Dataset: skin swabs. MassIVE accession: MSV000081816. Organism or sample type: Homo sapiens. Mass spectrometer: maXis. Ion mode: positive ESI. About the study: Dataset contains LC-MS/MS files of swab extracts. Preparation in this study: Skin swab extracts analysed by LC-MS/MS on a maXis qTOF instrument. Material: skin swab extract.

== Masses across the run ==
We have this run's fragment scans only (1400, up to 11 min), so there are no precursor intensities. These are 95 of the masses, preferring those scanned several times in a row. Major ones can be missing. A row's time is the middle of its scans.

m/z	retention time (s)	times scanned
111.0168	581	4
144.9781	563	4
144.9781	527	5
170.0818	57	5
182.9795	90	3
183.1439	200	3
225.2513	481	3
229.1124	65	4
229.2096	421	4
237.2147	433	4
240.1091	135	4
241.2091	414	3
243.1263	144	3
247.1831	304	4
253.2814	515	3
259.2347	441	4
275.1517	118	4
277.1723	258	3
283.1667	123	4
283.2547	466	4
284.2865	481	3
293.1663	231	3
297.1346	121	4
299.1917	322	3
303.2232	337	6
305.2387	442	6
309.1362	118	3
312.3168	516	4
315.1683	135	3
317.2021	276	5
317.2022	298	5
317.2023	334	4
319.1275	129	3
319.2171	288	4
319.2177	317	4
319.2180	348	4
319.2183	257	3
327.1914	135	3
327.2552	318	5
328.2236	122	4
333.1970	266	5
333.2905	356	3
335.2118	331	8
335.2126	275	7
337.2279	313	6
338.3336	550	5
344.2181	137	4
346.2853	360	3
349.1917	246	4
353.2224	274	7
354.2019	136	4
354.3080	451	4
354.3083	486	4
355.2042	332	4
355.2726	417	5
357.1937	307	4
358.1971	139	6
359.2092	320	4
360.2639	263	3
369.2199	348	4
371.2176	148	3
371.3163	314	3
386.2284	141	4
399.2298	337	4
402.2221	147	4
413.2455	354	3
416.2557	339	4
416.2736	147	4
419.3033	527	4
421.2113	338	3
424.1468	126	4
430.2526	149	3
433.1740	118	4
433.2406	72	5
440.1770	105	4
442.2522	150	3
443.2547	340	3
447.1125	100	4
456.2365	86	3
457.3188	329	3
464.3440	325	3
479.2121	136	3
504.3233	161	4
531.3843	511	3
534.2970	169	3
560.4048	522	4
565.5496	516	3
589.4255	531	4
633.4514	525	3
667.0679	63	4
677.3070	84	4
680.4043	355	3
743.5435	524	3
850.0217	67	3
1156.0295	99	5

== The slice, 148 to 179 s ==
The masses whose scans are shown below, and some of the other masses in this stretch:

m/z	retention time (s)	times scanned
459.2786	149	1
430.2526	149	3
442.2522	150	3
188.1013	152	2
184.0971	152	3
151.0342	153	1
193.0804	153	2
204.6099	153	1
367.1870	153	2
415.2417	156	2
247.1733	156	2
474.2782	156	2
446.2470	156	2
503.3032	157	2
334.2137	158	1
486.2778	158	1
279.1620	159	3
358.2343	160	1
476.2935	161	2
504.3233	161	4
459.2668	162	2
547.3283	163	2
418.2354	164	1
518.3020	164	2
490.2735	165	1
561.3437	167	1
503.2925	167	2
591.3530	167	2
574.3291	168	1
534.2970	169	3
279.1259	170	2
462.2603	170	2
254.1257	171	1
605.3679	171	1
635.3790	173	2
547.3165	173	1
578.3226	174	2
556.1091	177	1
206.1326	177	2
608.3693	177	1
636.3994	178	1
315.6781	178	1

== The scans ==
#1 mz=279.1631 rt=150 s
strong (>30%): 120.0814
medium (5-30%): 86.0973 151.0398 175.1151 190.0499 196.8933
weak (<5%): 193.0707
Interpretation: Fragments with one fitting formula: 86.0973 C5H12N+. Possible markers: 86.0973 (leucine or isoleucine immonium). Candidate ion formulas, none certain: C14H23N4S+, score 0.41. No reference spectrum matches.

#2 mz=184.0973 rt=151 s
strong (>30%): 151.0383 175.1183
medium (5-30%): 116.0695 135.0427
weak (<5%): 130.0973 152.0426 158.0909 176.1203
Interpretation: Ion formula probably C9H14NO3+. A better scan would help confirm this. Some main peaks are unassigned, so the spectrum may be mixed.

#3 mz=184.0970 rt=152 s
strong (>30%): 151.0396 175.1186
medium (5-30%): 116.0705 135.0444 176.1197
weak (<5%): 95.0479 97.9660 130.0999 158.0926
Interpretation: Ion formula probably C9H14NO3+. A better scan would help confirm this. Some main peaks are unassigned, so the spectrum may be mixed.

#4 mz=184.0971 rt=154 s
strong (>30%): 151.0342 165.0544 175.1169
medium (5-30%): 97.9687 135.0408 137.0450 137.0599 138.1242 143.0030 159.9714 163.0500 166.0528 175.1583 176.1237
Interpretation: Ion formula probably C9H14NO3+. Some main peaks are unassigned, so the spectrum may be mixed.

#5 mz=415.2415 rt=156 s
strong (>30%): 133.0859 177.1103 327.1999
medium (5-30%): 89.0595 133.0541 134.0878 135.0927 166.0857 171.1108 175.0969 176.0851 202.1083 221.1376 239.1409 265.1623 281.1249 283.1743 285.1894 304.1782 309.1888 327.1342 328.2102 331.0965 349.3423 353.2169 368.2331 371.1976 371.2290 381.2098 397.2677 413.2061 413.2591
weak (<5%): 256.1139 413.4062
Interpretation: Fragments with one fitting formula: 89.0595 C4H9O2+. Possible markers: 89.0595 (polyethylene glycol unit). Candidate ion formulas, none certain: C20H35N2O7+, score 0.08. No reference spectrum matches.

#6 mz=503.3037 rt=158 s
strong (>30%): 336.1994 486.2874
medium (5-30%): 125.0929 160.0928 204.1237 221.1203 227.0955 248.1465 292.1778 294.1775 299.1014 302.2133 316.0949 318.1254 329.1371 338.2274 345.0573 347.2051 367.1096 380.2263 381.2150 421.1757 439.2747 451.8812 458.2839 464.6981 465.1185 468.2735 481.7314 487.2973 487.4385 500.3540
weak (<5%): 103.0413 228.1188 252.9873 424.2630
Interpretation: Ion formula probably C22H47O12+. A better scan would help confirm this. Some main peaks are unassigned, so the spectrum may be mixed.

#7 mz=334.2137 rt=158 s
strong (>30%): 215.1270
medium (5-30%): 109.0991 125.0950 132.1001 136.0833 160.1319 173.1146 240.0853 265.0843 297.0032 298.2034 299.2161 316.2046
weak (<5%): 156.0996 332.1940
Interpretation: Candidate ion formulas, none certain: C18H28N3O3+, score 0.15. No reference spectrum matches.

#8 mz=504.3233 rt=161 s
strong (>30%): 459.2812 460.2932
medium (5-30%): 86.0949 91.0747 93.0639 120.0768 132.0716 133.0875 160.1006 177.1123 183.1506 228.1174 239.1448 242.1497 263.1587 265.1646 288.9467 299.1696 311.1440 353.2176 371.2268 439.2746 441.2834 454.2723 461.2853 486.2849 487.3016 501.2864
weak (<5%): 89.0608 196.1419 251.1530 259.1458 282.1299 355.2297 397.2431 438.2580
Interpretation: Fragments with one fitting formula: 91.0747 C4H11O2+, 86.0949 C5H12N+. No formula scored well. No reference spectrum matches.

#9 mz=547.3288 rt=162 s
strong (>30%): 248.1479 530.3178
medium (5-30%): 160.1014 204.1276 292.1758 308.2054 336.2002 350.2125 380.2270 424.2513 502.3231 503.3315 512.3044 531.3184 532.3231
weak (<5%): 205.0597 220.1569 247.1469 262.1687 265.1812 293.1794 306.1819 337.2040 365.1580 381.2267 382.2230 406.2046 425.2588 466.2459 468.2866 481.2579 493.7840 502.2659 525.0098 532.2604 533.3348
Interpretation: Ion formula probably C24H51O13+. A better scan would help confirm this. Some main peaks are unassigned, so the spectrum may be mixed.

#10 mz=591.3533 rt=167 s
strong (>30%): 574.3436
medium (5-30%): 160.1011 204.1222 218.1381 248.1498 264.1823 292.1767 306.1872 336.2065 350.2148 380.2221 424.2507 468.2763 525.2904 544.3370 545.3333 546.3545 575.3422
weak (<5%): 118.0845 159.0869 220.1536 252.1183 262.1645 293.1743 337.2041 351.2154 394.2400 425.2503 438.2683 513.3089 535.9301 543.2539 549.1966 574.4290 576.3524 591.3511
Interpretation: Ion formula probably C26H55O14+. A better scan would help confirm this. Some main peaks are unassigned, so the spectrum may be mixed.

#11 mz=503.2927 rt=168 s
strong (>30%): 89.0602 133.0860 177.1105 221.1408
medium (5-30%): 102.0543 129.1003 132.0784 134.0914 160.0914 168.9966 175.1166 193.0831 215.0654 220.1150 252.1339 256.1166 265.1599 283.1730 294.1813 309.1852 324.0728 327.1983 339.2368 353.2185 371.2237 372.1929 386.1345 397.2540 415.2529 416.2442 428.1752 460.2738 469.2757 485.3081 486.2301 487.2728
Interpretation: Fragments with one fitting formula: 102.0543 C4H8NO2+, 89.0602 C4H9O2+. Possible markers: 89.0602 (polyethylene glycol unit). No formula scored well. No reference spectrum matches.

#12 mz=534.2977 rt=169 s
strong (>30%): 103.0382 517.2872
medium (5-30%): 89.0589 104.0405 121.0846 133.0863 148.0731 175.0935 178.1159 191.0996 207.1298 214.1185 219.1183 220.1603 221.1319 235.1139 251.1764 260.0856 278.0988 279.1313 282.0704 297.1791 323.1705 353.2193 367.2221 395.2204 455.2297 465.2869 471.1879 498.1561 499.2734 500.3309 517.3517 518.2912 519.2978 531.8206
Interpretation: Fragments with one fitting formula: 121.0846 C5H13O3+, 103.0382 C4H7O3+, 89.0589 C4H9O2+. Possible markers: 89.0589 (polyethylene glycol unit). No formula scored well. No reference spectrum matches.

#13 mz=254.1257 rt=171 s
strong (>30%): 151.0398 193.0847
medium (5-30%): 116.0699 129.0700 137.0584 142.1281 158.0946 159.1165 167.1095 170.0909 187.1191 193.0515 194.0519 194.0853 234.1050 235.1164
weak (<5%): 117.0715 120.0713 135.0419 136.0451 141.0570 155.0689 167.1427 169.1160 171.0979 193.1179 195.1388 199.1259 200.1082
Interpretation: Fragments with one fitting formula: 116.0699 C5H10NO2+. No formula scored well. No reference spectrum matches.

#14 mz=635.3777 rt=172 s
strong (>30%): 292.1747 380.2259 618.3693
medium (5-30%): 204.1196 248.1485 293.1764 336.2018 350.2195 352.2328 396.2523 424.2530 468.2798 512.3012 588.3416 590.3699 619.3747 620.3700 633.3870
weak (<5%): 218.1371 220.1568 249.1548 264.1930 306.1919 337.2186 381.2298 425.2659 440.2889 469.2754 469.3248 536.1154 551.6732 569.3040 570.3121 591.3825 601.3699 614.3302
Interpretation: Ion formula probably C28H59O15+. A better scan would help confirm this. Some main peaks are unassigned, so the spectrum may be mixed.

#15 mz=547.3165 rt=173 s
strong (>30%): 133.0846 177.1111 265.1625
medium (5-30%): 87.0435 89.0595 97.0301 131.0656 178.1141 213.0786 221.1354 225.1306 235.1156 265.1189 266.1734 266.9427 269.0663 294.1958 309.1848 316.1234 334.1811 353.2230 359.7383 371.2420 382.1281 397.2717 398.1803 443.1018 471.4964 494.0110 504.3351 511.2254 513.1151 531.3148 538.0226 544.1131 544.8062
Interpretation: Fragments with one fitting formula: 97.0301 C5H5O2+, 89.0595 C4H9O2+, 87.0435 C4H7O2+. No formula scored well. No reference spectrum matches.

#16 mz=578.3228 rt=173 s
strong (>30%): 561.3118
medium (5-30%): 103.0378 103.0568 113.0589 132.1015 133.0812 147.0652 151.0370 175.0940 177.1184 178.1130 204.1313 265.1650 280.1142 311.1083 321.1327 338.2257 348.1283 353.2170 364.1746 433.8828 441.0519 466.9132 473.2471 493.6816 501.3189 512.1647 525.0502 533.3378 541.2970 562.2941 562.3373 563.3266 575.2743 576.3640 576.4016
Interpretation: Fragments with one fitting formula: 103.0378 C4H7O3+. No formula scored well. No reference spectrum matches.

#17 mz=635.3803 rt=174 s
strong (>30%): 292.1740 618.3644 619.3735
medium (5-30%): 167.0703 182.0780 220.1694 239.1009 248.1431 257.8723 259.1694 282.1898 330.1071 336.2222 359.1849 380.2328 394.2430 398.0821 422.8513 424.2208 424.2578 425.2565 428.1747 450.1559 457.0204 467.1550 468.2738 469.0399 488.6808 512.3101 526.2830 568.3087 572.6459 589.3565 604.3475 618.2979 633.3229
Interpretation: Ion formula probably C28H59O15+. A better scan would help confirm this. Some main peaks are unassigned, so the spectrum may be mixed.

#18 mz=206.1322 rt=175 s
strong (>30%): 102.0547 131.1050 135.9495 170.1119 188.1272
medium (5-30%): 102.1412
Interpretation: Mass differences fit 2 H2O to 170.1119. No formula scored well. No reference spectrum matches.

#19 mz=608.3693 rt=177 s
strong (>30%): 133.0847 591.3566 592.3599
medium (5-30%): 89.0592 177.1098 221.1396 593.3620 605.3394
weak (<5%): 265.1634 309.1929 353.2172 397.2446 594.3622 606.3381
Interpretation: Fragments with one fitting formula: 89.0592 C4H9O2+. Candidate ion formulas, none certain: C31H55NNaO9+, score 0.10. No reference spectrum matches.

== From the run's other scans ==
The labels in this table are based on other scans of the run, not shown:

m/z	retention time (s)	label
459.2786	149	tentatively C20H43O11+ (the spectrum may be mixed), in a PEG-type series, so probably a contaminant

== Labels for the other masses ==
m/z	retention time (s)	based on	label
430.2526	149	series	likely a PEG-type polymer or detergent, one of a series 44.026 Da apart in neutral mass
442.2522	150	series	likely a PEG-type polymer or detergent, one of a series 44.026 Da apart in neutral mass
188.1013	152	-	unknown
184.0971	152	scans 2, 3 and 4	tentatively C9H14NO3+ (the spectrum may be mixed)
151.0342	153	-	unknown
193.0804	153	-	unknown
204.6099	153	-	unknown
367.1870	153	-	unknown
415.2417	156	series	likely a PEG-type polymer or detergent, one of a series 44.026 Da apart in neutral mass
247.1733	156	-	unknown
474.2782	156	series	likely a PEG-type polymer or detergent, one of a series 44.026 Da apart in neutral mass
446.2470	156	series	likely a PEG-type polymer or detergent, one of a series 44.026 Da apart in neutral mass
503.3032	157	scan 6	tentatively C22H47O12+ (the spectrum may be mixed), in a PEG-type series, so probably a contaminant
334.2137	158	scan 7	unknown
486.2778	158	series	likely a PEG-type polymer or detergent, one of a series 44.026 Da apart in neutral mass
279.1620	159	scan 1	unknown
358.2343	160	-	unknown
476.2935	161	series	likely a PEG-type polymer or detergent, one of a series 44.026 Da apart in neutral mass
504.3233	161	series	likely a PEG-type polymer or detergent, one of a series 44.026 Da apart in neutral mass
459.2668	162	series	likely a PEG-type polymer or detergent, one of a series 44.026 Da apart in neutral mass
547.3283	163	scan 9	tentatively C24H51O13+ (the spectrum may be mixed), in a PEG-type series, so probably a contaminant
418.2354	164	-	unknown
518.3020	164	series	likely a PEG-type polymer or detergent, one of a series 44.026 Da apart in neutral mass
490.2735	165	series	likely a PEG-type polymer or detergent, one of a series 44.026 Da apart in neutral mass
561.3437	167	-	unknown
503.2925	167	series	likely a PEG-type polymer or detergent, one of a series 44.026 Da apart in neutral mass
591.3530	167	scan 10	tentatively C26H55O14+ (the spectrum may be mixed), in a PEG-type series, so probably a contaminant
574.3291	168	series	likely a PEG-type polymer or detergent, one of a series 44.026 Da apart in neutral mass
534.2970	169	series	likely a PEG-type polymer or detergent, one of a series 44.026 Da apart in neutral mass
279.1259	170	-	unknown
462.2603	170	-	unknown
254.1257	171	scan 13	unknown
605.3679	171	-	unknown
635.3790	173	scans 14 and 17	tentatively C28H59O15+ (the spectrum may be mixed), in a PEG-type series, so probably a contaminant
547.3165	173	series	likely a PEG-type polymer or detergent, one of a series 44.026 Da apart in neutral mass
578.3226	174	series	likely a PEG-type polymer or detergent, one of a series 44.026 Da apart in neutral mass
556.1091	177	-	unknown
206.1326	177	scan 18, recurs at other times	unknown (perhaps background, or a peak's tail)
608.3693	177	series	likely a PEG-type polymer or detergent, one of a series 44.026 Da apart in neutral mass
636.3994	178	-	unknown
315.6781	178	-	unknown